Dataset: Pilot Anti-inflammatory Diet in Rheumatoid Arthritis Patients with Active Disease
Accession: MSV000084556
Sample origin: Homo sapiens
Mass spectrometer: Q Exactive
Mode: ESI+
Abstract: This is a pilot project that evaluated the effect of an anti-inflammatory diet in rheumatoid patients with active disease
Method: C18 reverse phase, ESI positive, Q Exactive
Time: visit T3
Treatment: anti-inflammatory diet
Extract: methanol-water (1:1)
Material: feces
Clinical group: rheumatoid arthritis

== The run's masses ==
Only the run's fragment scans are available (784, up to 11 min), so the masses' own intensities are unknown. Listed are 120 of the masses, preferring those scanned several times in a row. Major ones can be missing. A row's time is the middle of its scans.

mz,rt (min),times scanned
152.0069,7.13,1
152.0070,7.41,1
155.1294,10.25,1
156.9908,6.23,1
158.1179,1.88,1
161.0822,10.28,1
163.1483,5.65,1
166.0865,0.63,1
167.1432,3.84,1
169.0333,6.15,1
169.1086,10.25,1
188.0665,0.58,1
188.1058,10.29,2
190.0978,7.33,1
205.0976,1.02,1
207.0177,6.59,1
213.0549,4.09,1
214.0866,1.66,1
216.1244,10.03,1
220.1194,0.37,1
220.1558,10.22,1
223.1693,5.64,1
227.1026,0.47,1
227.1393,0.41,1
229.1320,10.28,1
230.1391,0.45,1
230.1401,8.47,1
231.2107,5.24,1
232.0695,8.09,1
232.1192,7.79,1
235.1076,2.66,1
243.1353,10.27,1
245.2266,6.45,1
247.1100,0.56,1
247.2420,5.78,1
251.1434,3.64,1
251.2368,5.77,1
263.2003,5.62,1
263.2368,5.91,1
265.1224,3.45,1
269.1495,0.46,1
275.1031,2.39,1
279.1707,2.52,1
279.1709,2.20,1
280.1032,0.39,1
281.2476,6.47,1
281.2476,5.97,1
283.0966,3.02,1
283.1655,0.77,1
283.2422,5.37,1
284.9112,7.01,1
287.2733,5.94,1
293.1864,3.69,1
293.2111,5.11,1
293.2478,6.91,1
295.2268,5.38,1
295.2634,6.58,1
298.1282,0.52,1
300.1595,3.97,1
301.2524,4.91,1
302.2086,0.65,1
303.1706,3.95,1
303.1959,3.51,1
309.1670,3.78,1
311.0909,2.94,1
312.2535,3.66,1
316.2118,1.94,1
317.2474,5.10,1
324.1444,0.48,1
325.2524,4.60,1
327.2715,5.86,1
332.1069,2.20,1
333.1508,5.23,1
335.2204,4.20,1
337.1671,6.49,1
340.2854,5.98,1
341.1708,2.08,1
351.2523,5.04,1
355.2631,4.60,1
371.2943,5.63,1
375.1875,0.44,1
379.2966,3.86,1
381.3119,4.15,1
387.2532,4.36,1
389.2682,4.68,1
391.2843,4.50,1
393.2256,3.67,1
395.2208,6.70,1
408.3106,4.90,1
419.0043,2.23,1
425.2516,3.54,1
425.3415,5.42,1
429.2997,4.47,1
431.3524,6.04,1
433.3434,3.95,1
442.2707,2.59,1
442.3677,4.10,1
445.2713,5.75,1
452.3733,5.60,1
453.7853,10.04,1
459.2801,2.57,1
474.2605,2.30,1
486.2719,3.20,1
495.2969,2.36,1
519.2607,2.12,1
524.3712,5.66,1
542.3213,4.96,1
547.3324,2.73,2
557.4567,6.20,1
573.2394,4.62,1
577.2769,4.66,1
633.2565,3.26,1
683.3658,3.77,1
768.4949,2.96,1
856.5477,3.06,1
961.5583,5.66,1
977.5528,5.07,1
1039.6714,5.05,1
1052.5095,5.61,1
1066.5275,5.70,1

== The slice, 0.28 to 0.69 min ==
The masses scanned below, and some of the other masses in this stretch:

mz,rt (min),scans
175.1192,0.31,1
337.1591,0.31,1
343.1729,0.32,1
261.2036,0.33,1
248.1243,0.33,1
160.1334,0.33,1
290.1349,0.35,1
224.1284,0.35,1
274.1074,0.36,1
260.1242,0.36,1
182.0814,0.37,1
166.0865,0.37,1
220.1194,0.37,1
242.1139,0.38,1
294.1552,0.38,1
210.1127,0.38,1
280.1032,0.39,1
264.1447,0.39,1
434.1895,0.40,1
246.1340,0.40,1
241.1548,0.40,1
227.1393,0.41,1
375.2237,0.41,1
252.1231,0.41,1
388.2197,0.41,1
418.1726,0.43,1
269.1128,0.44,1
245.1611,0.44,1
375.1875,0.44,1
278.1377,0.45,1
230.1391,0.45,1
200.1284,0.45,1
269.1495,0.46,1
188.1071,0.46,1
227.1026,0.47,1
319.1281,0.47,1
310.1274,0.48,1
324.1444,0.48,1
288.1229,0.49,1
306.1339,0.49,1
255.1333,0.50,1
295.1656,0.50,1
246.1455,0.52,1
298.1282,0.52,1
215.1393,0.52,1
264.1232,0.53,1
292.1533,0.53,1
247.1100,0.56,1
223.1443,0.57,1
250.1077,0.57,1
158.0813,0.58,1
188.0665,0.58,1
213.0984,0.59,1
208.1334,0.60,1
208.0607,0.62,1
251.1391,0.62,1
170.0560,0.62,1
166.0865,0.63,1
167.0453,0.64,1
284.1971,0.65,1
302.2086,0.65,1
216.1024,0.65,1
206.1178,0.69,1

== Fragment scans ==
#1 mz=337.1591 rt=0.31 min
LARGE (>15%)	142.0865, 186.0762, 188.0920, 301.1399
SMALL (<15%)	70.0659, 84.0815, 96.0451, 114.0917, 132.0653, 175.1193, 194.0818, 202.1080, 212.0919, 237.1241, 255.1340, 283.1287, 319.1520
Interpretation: Precursor loses 2 H2O to 301.1399. Small ions: 142.0865 C7H12NO2+, 70.0659 C4H8N+.

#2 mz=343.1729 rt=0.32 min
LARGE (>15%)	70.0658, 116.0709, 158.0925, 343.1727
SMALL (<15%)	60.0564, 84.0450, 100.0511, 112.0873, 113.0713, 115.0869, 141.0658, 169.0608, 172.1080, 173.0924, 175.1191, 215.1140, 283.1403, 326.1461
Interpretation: Likely PyroGlu-Gly-Arg, NC(N)=NCCCC(NC(=O)CNC(=O)C1CCC(=O)N1)C(=O)O or a close isomer (C13H22N6O5, [M+H]+).
Fragment ions:
- 343.1727 C13H23N6O5+ (precursor)
- 326.1461 C13H20N5O5+ (loss of NH3)
- 283.1403 C12H19N4O4+ (loss of CH4N2O)
- 215.1140 C8H15N4O3+
- 175.1191 C6H15N4O2+
- 173.0924 C7H13N2O3+
- 172.1080 C7H14N3O2+
- 169.0608 C7H9N2O3+
- 158.0925 C6H12N3O2+
- 141.0658 C6H9N2O2+
- 116.0709 C5H10NO2+
- 115.0869 C5H11N2O+
- 113.0713 C5H9N2O+
- 112.0873 C5H10N3+
- 100.0511 C3H6N3O+
- 84.0450 C4H6NO+
- 70.0658 C4H8N+

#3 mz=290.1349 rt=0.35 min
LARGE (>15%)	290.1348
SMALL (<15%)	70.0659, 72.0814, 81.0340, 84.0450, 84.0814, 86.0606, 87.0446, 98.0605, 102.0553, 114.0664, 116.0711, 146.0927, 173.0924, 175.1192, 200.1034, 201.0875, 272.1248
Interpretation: Ion formula probably C11H20N3O6+.
Fragment ions:
- 290.1348 C11H20N3O6+ (precursor)
- 272.1248 C11H18N3O5+ (loss of H2O)
- 201.0875 C8H13N2O4+ (loss of C3H7NO2)
- 200.1034 C8H14N3O3+ (loss of C3H6O3)
- 173.0924 C7H13N2O3+
- 146.0927 C5H12N3O2+
- 116.0711 C5H10NO2+
- 114.0664 C4H8N3O+
- 102.0553 C4H8NO2+
- 98.0605 C5H8NO+
- 87.0446 C4H7O2+
- 86.0606 C4H8NO+
- 84.0814 C5H10N+
- 84.0450 C4H6NO+
- 81.0340 C5H5O+
- 72.0814 C4H10N+
- 70.0659 C4H8N+

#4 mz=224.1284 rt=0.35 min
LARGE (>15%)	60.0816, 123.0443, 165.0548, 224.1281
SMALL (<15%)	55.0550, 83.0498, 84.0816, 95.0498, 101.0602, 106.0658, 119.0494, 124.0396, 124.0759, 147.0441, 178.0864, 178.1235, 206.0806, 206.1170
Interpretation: Composition C12H18NO3+; not identified further.
Fragment ions:
- 224.1281 C12H18NO3+ (precursor)
- 178.0864 C10H12NO2+ (loss of C2H6O)
- 165.0548 C9H9O3+ (loss of C3H9N)
- 147.0441 C9H7O2+
- 124.0759 C7H10NO+
- 124.0396 C6H6NO2+
- 123.0443 C7H7O2+
- 119.0494 C8H7O+
- 101.0602 C5H9O2+
- 84.0816 C5H10N+
- 83.0498 C5H7O+
- 60.0816 C3H10N+
- 55.0550 C4H7+

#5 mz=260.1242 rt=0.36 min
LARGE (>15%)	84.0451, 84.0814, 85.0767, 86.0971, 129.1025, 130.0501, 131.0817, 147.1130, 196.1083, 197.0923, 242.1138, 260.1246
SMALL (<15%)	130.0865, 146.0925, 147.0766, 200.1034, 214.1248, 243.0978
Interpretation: C10H18N3O5+; most likely C10H17N3O5 as [M+H]+. No structure assigned. Likely class: Carboxylic acids and derivatives.
Fragment ions:
- 260.1246 C10H18N3O5+ (precursor)
- 243.0978 C10H15N2O5+ (loss of NH3)
- 242.1138 C10H16N3O4+ (loss of H2O)
- 200.1034 C8H14N3O3+ (loss of C2H4O2)
- 197.0923 C9H13N2O3+ (loss of CH5NO2)
- 196.1083 C9H14N3O2+ (loss of CH2O2 + H2O)
- 147.1130 C6H15N2O2+
- 147.0766 C5H11N2O3+
- 146.0925 C5H12N3O2+
- 131.0817 C5H11N2O2+
- 130.0865 C6H12NO2+
- 130.0501 C5H8NO3+
- 129.1025 C6H13N2O+
- 86.0971 C5H12N+
- 85.0767 C4H9N2+
- 84.0814 C5H10N+
- 84.0451 C4H6NO+
Chance of each structure for C10H17N3O5 [M+H]+:
- Linatine, NC(CCC(=O)NN1CCCC1C(=O)O)C(=O)O, p=0.45
- Hydroxyprolyl-Gamma-glutamate, NC(CCC(=O)NC(=O)C1CC(O)CN1)C(=O)O, p=0.10
- NC(CCC(=O)N1CCC(N)C1C(=O)O)C(=O)O, p=0.03
- other, p=0.42

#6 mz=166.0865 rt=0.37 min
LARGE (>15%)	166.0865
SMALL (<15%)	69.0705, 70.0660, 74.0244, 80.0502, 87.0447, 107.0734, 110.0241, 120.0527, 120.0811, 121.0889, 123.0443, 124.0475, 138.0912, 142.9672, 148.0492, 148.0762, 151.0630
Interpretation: Composition C9H12NO2+; not identified further.
Fragment ions:
- 166.0865 C9H12NO2+ (precursor)
- 151.0630 C8H9NO2+•
- 148.0762 C9H10NO+ (loss of H2O)
- 138.0912 C8H12NO+ (loss of CO)
- 123.0443 C7H7O2+ (loss of C2H5N)
- 121.0889 C8H11N+•
- 120.0811 C8H10N+ (loss of CH2O2)
- 110.0241 C5H4NO2+ (loss of C4H8)
- 107.0734 C7H9N+•
- 87.0447 C4H7O2+ (loss of C5H5N)
- 80.0502 C5H6N+ (loss of C4H6O2)
- 74.0244 C2H4NO2+ (loss of C7H8)
- 70.0660 C4H8N+ (loss of C5H4O2)
- 69.0705 C5H9+ (loss of C4H3NO2)

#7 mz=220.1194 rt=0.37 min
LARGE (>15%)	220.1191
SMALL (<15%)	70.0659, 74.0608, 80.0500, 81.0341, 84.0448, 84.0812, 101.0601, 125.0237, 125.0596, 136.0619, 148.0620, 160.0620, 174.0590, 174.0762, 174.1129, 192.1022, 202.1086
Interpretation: [M+H]+ of C10H13N5O; best candidate, uncertain: Zeatin, CC(=CCNc1nc[nH]c2ncnc1-2)CO.
Fragment ions:
- 220.1191 C10H14N5O+ (precursor)
- 202.1086 C10H12N5+ (loss of H2O)
- 160.0620 C7H6N5+ (loss of C3H8O)
- 148.0620 C6H6N5+ (loss of C4H8O)
- 136.0619 C5H6N5+ (loss of C5H8O)
- 125.0596 C5H7N3O+•
- 84.0812 C5H10N+
- 84.0448 C4H6NO+
- 81.0341 C5H5O+
- 80.0500 C5H6N+
- 74.0608 C3H8NO+
- 70.0659 C4H8N+
Chance of each structure for C10H13N5O [M+H]+:
- Zeatin, CC(=CCNc1nc[nH]c2ncnc1-2)CO, p=0.51
- [1-(7H-purin-6-yl)pyrrolidin-2-yl]methanol, OCC1CCCN1c1ncnc2nc[nH]c12, p=0.22
- 1-(7H-purin-6-yl)piperidin-4-ol, OC1CCN(c2ncnc3nc[nH]c23)CC1, p=0.06
- other, p=0.21

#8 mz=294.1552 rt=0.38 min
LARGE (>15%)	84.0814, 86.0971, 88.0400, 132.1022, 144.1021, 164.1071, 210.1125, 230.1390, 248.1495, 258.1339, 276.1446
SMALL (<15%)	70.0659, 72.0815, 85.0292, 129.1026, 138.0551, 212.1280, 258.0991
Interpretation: C12H24NO7+; most likely C12H23NO7 as [M+H]+. No structure assigned. Likely class: Carboxylic acids and derivatives.
Fragment ions:
- 276.1446 C12H22NO6+ (loss of H2O)
- 258.1339 C12H20NO5+ (loss of 2 H2O)
- 248.1495 C11H22NO5+ (loss of CH2O2)
- 230.1390 C11H20NO4+ (loss of CH2O2 + H2O)
- 212.1280 C11H18NO3+
- 210.1125 C11H16NO3+
- 164.1071 C10H14NO+
- 144.1021 C7H14NO2+
- 138.0551 C7H8NO2+
- 132.1022 C6H14NO2+
- 88.0400 C3H6NO2+
- 86.0971 C5H12N+
- 85.0292 C4H5O2+
- 84.0814 C5H10N+
- 72.0815 C4H10N+
- 70.0659 C4H8N+

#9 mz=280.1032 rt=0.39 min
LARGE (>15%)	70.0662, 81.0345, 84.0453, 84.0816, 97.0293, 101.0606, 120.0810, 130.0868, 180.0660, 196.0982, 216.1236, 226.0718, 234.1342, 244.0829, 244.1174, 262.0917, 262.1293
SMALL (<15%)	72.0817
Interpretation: C10H18NO8+; most likely C10H17NO8 as [M+H]+. No structure assigned.
Fragment ions:
- 244.0829 C10H14NO6+ (loss of 2 H2O)
- 226.0718 C10H12NO5+ (loss of 3 H2O)
- 180.0660 C9H10NO3+
- 130.0868 C6H12NO2+
- 120.0810 C8H10N+
- 101.0606 C5H9O2+
- 97.0293 C5H5O2+
- 84.0816 C5H10N+
- 84.0453 C4H6NO+
- 81.0345 C5H5O+
- 72.0817 C4H10N+
- 70.0662 C4H8N+

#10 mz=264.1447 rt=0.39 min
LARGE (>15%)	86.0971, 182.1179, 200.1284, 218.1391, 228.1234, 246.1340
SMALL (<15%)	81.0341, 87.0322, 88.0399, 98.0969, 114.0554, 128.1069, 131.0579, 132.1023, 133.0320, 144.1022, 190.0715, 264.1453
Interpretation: Level 3: related to the [M+H]+ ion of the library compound, CC(C)CC(NC(C=O)C(O)C(O)C(O)CO)C(=O)O, with -CH2O (-30.0106 Da). So [M+H]+ of C11H21NO6. The scaffold is a hypothesis.
Fragment ions:
- 264.1453 C11H22NO6+ (precursor)
- 246.1340 C11H20NO5+ (loss of H2O)
- 228.1234 C11H18NO4+ (loss of 2 H2O)
- 218.1391 C10H20NO4+ (loss of CH2O2)
- 200.1284 C10H18NO3+ (loss of CH2O2 + H2O)
- 190.0715 C7H12NO5+ (loss of C4H10O)
- 182.1179 C10H16NO2+
- 144.1022 C7H14NO2+
- 132.1023 C6H14NO2+
- 128.1069 C7H14NO+
- 114.0554 C5H8NO2+
- 98.0969 C6H12N+
- 88.0399 C3H6NO2+
- 86.0971 C5H12N+

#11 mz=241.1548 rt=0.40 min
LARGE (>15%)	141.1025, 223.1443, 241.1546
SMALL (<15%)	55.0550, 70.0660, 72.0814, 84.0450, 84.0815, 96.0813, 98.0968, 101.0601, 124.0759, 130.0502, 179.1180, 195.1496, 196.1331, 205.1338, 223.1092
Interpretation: Composition C12H21N2O3+; not identified further.
Fragment ions:
- 241.1546 C12H21N2O3+ (precursor)
- 223.1443 C12H19N2O2+ (loss of H2O)
- 205.1338 C12H17N2O+ (loss of 2 H2O)
- 196.1331 C11H18NO2+ (loss of CH3NO)
- 195.1496 C11H19N2O+ (loss of CH2O2)
- 179.1180 C10H15N2O+ (loss of C2H6O2)
- 141.1025 C7H13N2O+
- 130.0502 C5H8NO3+
- 124.0759 C7H10NO+
- 101.0601 C5H9O2+
- 96.0813 C6H10N+
- 84.0815 C5H10N+
- 84.0450 C4H6NO+
- 72.0814 C4H10N+
- 70.0660 C4H8N+
- 55.0550 C4H7+
Chance of each structure for C12H20N2O3 [M+H]+:
- O=C(O)CCCCN1CCCC2C(=O)NCC21, p=0.17
- other, p=0.83

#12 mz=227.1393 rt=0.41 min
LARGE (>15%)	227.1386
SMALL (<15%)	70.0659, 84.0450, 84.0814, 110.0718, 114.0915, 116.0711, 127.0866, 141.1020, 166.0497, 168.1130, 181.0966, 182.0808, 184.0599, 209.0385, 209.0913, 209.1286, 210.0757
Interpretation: Composition C11H19N2O3+; not identified further.
Fragment ions:
- 227.1386 C11H19N2O3+ (precursor)
- 209.1286 C11H17N2O2+ (loss of H2O)
- 182.0808 C9H12NO3+ (loss of C2H7N)
- 141.1020 C7H13N2O+ (loss of C4H6O2)
- 127.0866 C6H11N2O+
- 116.0711 C5H10NO2+
- 114.0915 C6H12NO+
- 84.0814 C5H10N+
- 84.0450 C4H6NO+
- 70.0659 C4H8N+

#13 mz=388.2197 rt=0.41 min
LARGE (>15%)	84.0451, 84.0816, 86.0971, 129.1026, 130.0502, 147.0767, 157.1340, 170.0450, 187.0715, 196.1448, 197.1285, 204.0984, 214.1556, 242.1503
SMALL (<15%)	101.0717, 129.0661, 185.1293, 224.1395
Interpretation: Tentatively Gln-Leu-Gln, CC(C)CC(NC(=O)C(N)CCC(N)=O)C(=O)NC(CCC(N)=O)C(=O)O or a related isomer (C16H29N5O6, [M+H]+). Likely class: Polypeptides.
Fragment ions:
- 242.1503 C11H20N3O3+
- 224.1395 C11H18N3O2+
- 214.1556 C10H20N3O2+
- 204.0984 C7H14N3O4+
- 197.1285 C10H17N2O2+
- 196.1448 C10H18N3O+
- 187.0715 C7H11N2O4+
- 185.1293 C9H17N2O2+
- 170.0450 C7H8NO4+
- 157.1340 C8H17N2O+
- 147.0767 C5H11N2O3+
- 130.0502 C5H8NO3+
- 129.1026 C6H13N2O+
- 129.0661 C5H9N2O2+
- 101.0717 C4H9N2O+
- 86.0971 C5H12N+
- 84.0816 C5H10N+
- 84.0451 C4H6NO+
Chance of each structure for C16H29N5O6 [M+H]+:
- Gln-Leu-Gln, CC(C)CC(NC(=O)C(N)CCC(N)=O)C(=O)NC(CCC(N)=O)C(=O)O, p=0.14
- other, p=0.86

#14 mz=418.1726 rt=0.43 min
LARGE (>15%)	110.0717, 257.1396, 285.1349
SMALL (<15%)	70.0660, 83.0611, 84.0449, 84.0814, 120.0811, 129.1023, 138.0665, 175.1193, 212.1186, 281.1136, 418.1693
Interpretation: Likely NC(Cc1cnc[nH]1)C(=O)NC(Cc1ccccc1)C(=O)NC(CC(=O)O)C(=O)O or a close isomer (C19H23N5O6, [M+H]+). Likely class: Polypeptides.
Fragment ions:
- 418.1693 C19H24N5O6+ (precursor)
- 281.1136 C13H17N2O5+
- 212.1186 C13H14N3+
- 138.0665 C6H8N3O+
- 129.1023 C6H13N2O+
- 120.0811 C8H10N+
- 110.0717 C5H8N3+
- 84.0449 C4H6NO+
- 83.0611 C4H7N2+
- 70.0660 C4H8N+

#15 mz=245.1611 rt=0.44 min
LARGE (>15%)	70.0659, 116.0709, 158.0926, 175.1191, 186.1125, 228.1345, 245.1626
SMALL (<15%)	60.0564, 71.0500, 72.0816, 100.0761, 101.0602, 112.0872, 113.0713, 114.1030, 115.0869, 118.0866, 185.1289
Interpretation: C10H20N4O3, seen as [M+H]+. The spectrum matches C4:0 N-Acyl Arginine, CCCC(=O)NC(CCCN=C(N)N)C(=O)O (MSI level 2).
Fragment ions:
- 245.1626 C10H21N4O3+ (precursor)
- 228.1345 C10H18N3O3+ (loss of NH3)
- 186.1125 C9H16NO3+ (loss of CH5N3)
- 185.1289 C9H17N2O2+ (loss of CH4N2O)
- 175.1191 C6H15N4O2+ (loss of C4H6O)
- 158.0926 C6H12N3O2+ (loss of C4H9NO)
- 116.0709 C5H10NO2+
- 115.0869 C5H11N2O+
- 114.1030 C5H12N3+
- 113.0713 C5H9N2O+
- 112.0872 C5H10N3+
- 100.0761 C5H10NO+
- 72.0816 C4H10N+
- 71.0500 C4H7O+
- 70.0659 C4H8N+

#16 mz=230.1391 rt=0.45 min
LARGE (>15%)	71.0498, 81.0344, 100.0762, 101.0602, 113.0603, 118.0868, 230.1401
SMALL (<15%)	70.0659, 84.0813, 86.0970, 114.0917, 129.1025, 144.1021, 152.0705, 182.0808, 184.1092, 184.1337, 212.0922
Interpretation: C11H20NO4+; most likely C11H19NO4 as [M+H]+. No structure assigned.
Fragment ions:
- 230.1401 C11H20NO4+ (precursor)
- 184.1337 C10H18NO2+ (loss of CH2O2)
- 182.0808 C9H12NO3+
- 152.0705 C8H10NO2+
- 144.1021 C7H14NO2+ (loss of C4H6O2)
- 118.0868 C5H12NO2+
- 114.0917 C6H12NO+
- 113.0603 C6H9O2+
- 101.0602 C5H9O2+
- 100.0762 C5H10NO+
- 86.0970 C5H12N+
- 84.0813 C5H10N+
- 81.0344 C5H5O+
- 71.0498 C4H7O+
- 70.0659 C4H8N+
Chance of each structure for C11H19NO4 [M+H]+:
- 3-methyl-2-(5-oxohexanoylamino)butanoic acid, CC(=O)CCCC(=O)NC(C(=O)O)C(C)C, p=0.25
- CCCC(=O)CC(=O)NC(C(=O)O)C(C)C (in silico), p=0.04
- other, p=0.71

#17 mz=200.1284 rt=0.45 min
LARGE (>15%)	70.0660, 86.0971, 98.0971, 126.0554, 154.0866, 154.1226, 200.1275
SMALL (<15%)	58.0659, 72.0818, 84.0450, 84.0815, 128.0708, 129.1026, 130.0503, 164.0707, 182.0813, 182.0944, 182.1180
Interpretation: Composition C10H18NO3+; not identified further.
Fragment ions:
- 200.1275 C10H18NO3+ (precursor)
- 182.1180 C10H16NO2+ (loss of H2O)
- 182.0944 C10H14O3+•
- 154.1226 C9H16NO+ (loss of CH2O2)
- 154.0866 C8H12NO2+ (loss of C2H6O)
- 130.0503 C5H8NO3+ (loss of C5H10)
- 128.0708 C6H10NO2+ (loss of C4H8O)
- 126.0554 C6H8NO2+ (loss of C4H10O)
- 98.0971 C6H12N+
- 86.0971 C5H12N+
- 84.0815 C5H10N+
- 84.0450 C4H6NO+
- 72.0818 C4H10N+
- 70.0660 C4H8N+
- 58.0659 C3H8N+

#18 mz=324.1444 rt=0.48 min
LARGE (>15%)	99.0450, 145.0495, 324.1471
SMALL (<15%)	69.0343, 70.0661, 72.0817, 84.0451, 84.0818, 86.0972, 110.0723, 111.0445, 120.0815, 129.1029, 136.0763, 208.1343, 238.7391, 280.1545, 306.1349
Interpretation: Precursor loses H2O to 306.1349, CO2 to 280.1545. Small ions: 136.0763 C8H10NO+, 129.1029 C6H13N2O+, 120.0815 C8H10N+, 111.0445 C6H7O2+, 99.0450 C5H7O2+, 86.0972 C5H12N+, 84.0451 C4H6NO+, 72.0817 C4H10N+, 69.0343 C4H5O+. Possible markers: 136.0763 (tyrosine immonium), 120.0815 (phenylalanine immonium), 86.0972 (leucine or isoleucine immonium).

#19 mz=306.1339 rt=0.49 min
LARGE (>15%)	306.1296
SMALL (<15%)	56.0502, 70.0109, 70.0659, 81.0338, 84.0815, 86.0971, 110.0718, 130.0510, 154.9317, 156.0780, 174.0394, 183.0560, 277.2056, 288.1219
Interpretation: Small ions: 86.0971 C5H12N+, 84.0815 C5H10N+, 81.0338 C5H5O+, 70.0659 C4H8N+, 56.0502 C3H6N+. Possible markers: 86.0971 (leucine or isoleucine immonium), 84.0815 (lysine or pipecolate immonium), 70.0659 (proline immonium).

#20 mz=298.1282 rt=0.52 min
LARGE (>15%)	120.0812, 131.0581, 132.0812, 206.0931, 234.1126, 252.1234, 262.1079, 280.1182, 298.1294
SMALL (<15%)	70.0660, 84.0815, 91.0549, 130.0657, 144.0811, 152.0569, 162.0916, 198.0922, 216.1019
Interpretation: C14H20NO6+; most likely C14H19NO6 as [M+H]+. No structure assigned. Likely class: Carboxylic acids and derivatives.
Fragment ions:
- 298.1294 C14H20NO6+ (precursor)
- 280.1182 C14H18NO5+ (loss of H2O)
- 262.1079 C14H16NO4+ (loss of 2 H2O)
- 252.1234 C13H18NO4+ (loss of CH2O2)
- 234.1126 C13H16NO3+ (loss of CH2O2 + H2O)
- 216.1019 C13H14NO2+
- 198.0922 C13H12NO+
- 162.0916 C10H12NO+
- 144.0811 C10H10N+
- 132.0812 C9H10N+
- 130.0657 C9H8N+
- 120.0812 C8H10N+
- 91.0549 C7H7+
- 84.0815 C5H10N+
- 70.0660 C4H8N+
Chance of each structure for C14H19NO6 [M+H]+:
- O=C(O)C(Cc1ccccc1)NCC1(O)OCC(O)C1O, p=0.24
- O=C(O)C(Cc1ccccc1)NCC(=O)C(O)C(O)CO, p=0.19
- other, p=0.57

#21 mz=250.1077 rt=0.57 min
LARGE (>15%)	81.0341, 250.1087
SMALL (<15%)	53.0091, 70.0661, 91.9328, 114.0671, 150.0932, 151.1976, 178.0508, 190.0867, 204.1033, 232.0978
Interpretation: Composition C13H16NO4+; not identified further.
Fragment ions:
- 250.1087 C13H16NO4+ (precursor)
- 232.0978 C13H14NO3+ (loss of H2O)
- 204.1033 C12H14NO2+ (loss of CH2O2)
- 190.0867 C11H12NO2+ (loss of C2H4O2)
- 178.0508 C9H8NO3+ (loss of C4H8O)
- 81.0341 C5H5O+
- 70.0661 C4H8N+

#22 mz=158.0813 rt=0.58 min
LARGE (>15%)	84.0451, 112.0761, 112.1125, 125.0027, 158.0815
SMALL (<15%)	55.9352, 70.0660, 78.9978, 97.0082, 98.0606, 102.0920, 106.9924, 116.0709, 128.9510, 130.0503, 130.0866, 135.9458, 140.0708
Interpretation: Composition C7H12NO3+; not identified further. Likely class: Carboxylic acids and derivatives.
Fragment ions:
- 158.0815 C7H12NO3+ (precursor)
- 140.0708 C7H10NO2+ (loss of H2O)
- 130.0866 C6H12NO2+ (loss of CO)
- 112.0761 C6H10NO+ (loss of CH2O2)
- 98.0606 C5H8NO+ (loss of C2H4O2)
- 84.0451 C4H6NO+ (loss of C3H6O2)
- 70.0660 C4H8N+ (loss of C3H4O3)
Chance of each structure:
- 2-(ethylamino)pentanedioic acid, CCNC(CCC(=O)O)C(=O)O as [M+H-H2O]+, p=0.10
- 1-ethyl-5-oxopyrrolidine-2-carboxylic acid, CCN1C(=O)CCC1C(=O)O as [M+H]+, p=0.06
- other, p=0.84

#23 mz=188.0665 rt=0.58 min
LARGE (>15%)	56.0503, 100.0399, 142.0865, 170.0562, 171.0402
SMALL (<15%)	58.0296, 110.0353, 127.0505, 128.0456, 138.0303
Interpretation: Composition C6H10N3O4+; not identified further.
Fragment ions:
- 171.0402 C6H7N2O4+ (loss of NH3)
- 170.0562 C6H8N3O3+ (loss of H2O)
- 138.0303 C5H4N3O2+
- 128.0456 C4H6N3O2+ (loss of C2H4O2)
- 127.0505 C5H7N2O2+ (loss of CH3NO2)
- 100.0399 C4H6NO2+ (loss of C2H4N2O2)
- 58.0296 C2H4NO+
- 56.0503 C3H6N+

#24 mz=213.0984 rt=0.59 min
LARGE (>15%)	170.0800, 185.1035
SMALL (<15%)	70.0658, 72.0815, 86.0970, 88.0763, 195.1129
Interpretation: [M+H]+ of C8H12N4O3; best candidate, uncertain: CN(C=O)c1c(N)n(C)c(=O)n(C)c1=O. Likely class: Diazines.
Fragment ions:
- 185.1035 C7H13N4O2+ (loss of CO)
- 170.0800 C6H10N4O2+•
- 86.0970 C5H12N+
- 72.0815 C4H10N+
- 70.0658 C4H8N+
Chance of each structure for C8H12N4O3 [M+H]+:
- CN(C=O)c1c(N)n(C)c(=O)n(C)c1=O, p=0.69
- other, p=0.31

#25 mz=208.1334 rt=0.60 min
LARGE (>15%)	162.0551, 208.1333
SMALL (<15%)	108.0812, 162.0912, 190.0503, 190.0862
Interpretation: Composition C12H18NO2+; not identified further. This scan alone may not settle the call.

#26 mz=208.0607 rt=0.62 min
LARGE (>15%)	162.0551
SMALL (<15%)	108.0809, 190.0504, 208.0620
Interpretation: C10H10NO4+; most likely C10H9NO4 as [M+H]+. No structure assigned.
Fragment ions:
- 208.0620 C10H10NO4+ (precursor)
- 190.0504 C10H8NO3+ (loss of H2O)
- 162.0551 C9H8NO2+ (loss of CH2O2)

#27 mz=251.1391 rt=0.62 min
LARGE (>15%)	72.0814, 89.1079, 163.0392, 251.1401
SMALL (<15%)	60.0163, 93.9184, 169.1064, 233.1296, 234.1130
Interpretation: Caffeoyl putrescin, NCCCCNC(=O)C=Cc1ccc(O)c(O)c1; C13H18N2O3, [M+H]+. No standard was run. Likely class: Cinnamic acids and derivatives.
Fragment ions:
- 251.1401 C13H19N2O3+ (precursor)
- 234.1130 C13H16NO3+ (loss of NH3)
- 233.1296 C13H17N2O2+ (loss of H2O)
- 163.0392 C9H7O3+ caffeoyl acylium
- 89.1079 C4H13N2+
- 72.0814 C4H10N+
Chance of each structure for C13H18N2O3 [M+H]+:
- Caffeoyl putrescin, NCCCCNC(=O)C=Cc1ccc(O)c(O)c1, p=0.98
- other, p=0.02

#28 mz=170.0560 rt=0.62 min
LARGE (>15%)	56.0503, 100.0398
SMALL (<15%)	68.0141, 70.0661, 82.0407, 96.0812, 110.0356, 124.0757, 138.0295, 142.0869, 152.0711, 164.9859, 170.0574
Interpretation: Composition C6H8N3O3+; not identified further.
Fragment ions:
- 170.0574 C6H8N3O3+ (precursor)
- 138.0295 C5H4N3O2+ (loss of CH4O)
- 110.0356 C4H4N3O+ (loss of C2H4O2)
- 100.0398 C4H6NO2+ (loss of C2H2N2O)
- 70.0661 C4H8N+ (loss of C2N2O3)
- 56.0503 C3H6N+

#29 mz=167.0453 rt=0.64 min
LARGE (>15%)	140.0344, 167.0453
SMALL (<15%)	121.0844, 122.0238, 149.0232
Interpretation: C7H7N2O3+; most likely C7H6N2O3 as [M+H]+. No structure assigned. Likely class: Pyridines and derivatives.
Fragment ions:
- 167.0453 C7H7N2O3+ (precursor)
- 140.0344 C6H6NO3+ (loss of HCN)
Chance of each structure for C7H6N2O3 [M+H]+:
- 2-carbamoylpyridine-4-carboxylic acid, NC(=O)c1cc(C(=O)O)ccn1, p=0.09
- 6-carbamoylpyridine-2-carboxylic acid, NC(=O)c1cccc(C(=O)O)n1, p=0.06
- other, p=0.85

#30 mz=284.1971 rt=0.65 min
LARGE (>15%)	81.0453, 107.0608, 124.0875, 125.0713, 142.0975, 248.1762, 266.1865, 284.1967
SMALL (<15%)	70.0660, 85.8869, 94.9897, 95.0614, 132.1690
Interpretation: C14H26N3O3+; most likely C14H25N3O3 as [M+H]+. No structure assigned.
Fragment ions:
- 284.1967 C14H26N3O3+ (precursor)
- 266.1865 C14H24N3O2+ (loss of H2O)
- 248.1762 C14H22N3O+ (loss of 2 H2O)
- 142.0975 C6H12N3O+
- 125.0713 C6H9N2O+
- 124.0875 C6H10N3+
- 107.0608 C6H7N2+
- 95.0614 C5H7N2+
- 81.0453 C4H5N2+
Chance of each structure for C14H25N3O3 [M+H]+:
- CCCCCC(O)CC(=O)NC(CO)Cc1cnc[nH]1 (in silico), p=0.07
- CCC(O)CCCCC(=O)NC(CO)Cc1cnc[nH]1 (in silico), p=0.03
- O=C(CCCCCCCO)NC(CO)Cc1cnc[nH]1 (in silico), p=0.03
- other, p=0.87

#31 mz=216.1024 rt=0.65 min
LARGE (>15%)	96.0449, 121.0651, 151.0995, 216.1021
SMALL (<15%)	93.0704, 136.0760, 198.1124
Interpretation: Ion formula probably C13H14NO2+.
Fragment ions:
- 216.1021 C13H14NO2+ (precursor)
- 136.0760 C8H10NO+ (loss of C5H4O)
- 121.0651 C8H9O+ (loss of C5H5NO)
- 96.0449 C5H6NO+

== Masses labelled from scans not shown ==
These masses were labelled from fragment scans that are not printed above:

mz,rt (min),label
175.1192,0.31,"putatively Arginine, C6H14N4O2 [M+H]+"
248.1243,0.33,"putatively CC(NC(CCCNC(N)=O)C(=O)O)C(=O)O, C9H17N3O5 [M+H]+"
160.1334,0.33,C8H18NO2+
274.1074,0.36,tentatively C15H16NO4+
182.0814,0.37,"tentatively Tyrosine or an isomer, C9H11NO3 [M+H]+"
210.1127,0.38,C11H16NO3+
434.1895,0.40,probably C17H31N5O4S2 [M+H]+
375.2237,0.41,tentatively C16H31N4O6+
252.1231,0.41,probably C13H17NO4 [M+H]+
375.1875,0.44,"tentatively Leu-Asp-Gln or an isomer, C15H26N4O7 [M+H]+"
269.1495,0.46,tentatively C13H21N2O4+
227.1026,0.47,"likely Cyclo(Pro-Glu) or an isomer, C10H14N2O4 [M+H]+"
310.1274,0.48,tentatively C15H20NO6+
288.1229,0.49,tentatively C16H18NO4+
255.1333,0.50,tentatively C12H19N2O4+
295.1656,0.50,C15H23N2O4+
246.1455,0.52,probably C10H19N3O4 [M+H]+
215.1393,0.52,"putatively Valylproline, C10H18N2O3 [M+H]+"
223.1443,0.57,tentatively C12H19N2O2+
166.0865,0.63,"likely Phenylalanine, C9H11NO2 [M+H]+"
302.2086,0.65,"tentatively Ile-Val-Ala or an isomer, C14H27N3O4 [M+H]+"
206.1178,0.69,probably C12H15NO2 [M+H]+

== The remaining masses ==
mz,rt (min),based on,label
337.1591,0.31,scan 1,unassigned
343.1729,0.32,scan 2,"likely PyroGlu-Gly-Arg or an isomer, C13H22N6O5 [M+H]+"
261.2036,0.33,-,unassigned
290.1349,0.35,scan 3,tentatively C11H20N3O6+
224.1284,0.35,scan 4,C12H18NO3+
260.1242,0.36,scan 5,probably C10H17N3O5 [M+H]+
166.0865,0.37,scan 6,C9H12NO2+
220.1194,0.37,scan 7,"tentatively Zeatin, C10H13N5O [M+H]+"
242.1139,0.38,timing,probably [M+H-H2O]+ of the molecule that gives 260.1242 (C10H17N3O5)
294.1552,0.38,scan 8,probably C12H23NO7 [M+H]+
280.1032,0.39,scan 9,probably C10H17NO8 [M+H]+
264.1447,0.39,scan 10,probably C11H21NO6 [M+H]+
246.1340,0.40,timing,probably [M+H-H2O]+ of the molecule that gives 264.1447 (C11H21NO6)
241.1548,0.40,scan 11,C12H21N2O3+
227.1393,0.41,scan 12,C11H19N2O3+
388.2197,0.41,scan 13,"tentatively Gln-Leu-Gln or an isomer, C16H29N5O6 [M+H]+"
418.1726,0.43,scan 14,"likely NC(Cc1cnc[nH]1)C(=O)NC(Cc1ccccc1)C(=O)NC(CC(=O)O)C(=O)O or an isomer, C19H23N5O6 [M+H]+"
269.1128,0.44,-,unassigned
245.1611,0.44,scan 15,"putatively C4:0 N-Acyl Arginine, C10H20N4O3 [M+H]+"
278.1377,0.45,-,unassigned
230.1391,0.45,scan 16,probably C11H19NO4 [M+H]+
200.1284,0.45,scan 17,C10H18NO3+
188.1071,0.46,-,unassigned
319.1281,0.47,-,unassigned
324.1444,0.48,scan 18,unassigned
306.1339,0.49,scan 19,unassigned
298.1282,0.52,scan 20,probably C14H19NO6 [M+H]+
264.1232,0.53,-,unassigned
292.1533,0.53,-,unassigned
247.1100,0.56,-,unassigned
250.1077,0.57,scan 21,C13H16NO4+
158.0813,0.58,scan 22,C7H12NO3+
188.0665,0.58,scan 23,C6H10N3O4+
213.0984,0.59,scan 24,"tentatively CN(C=O)c1c(N)n(C)c(=O)n(C)c1=O, C8H12N4O3 [M+H]+"
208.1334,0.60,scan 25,probably C12H18NO2+
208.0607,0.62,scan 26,probably C10H9NO4 [M+H]+
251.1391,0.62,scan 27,"Caffeoyl putrescin, C13H18N2O3 [M+H]+"
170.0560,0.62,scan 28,C6H8N3O3+
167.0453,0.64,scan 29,probably C7H6N2O3 [M+H]+
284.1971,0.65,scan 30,probably C14H25N3O3 [M+H]+
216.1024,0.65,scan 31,tentatively C13H14NO2+

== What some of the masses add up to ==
- At 0.36 min, 2 masses probably come from one molecule, C10H17N3O5: 260.1242 [M+H]+ and 242.1139 [M+H-H2O]+.
- At 0.39 min, 2 masses probably come from one molecule, C11H21NO6: 264.1447 [M+H]+ and 246.1340 [M+H-H2O]+.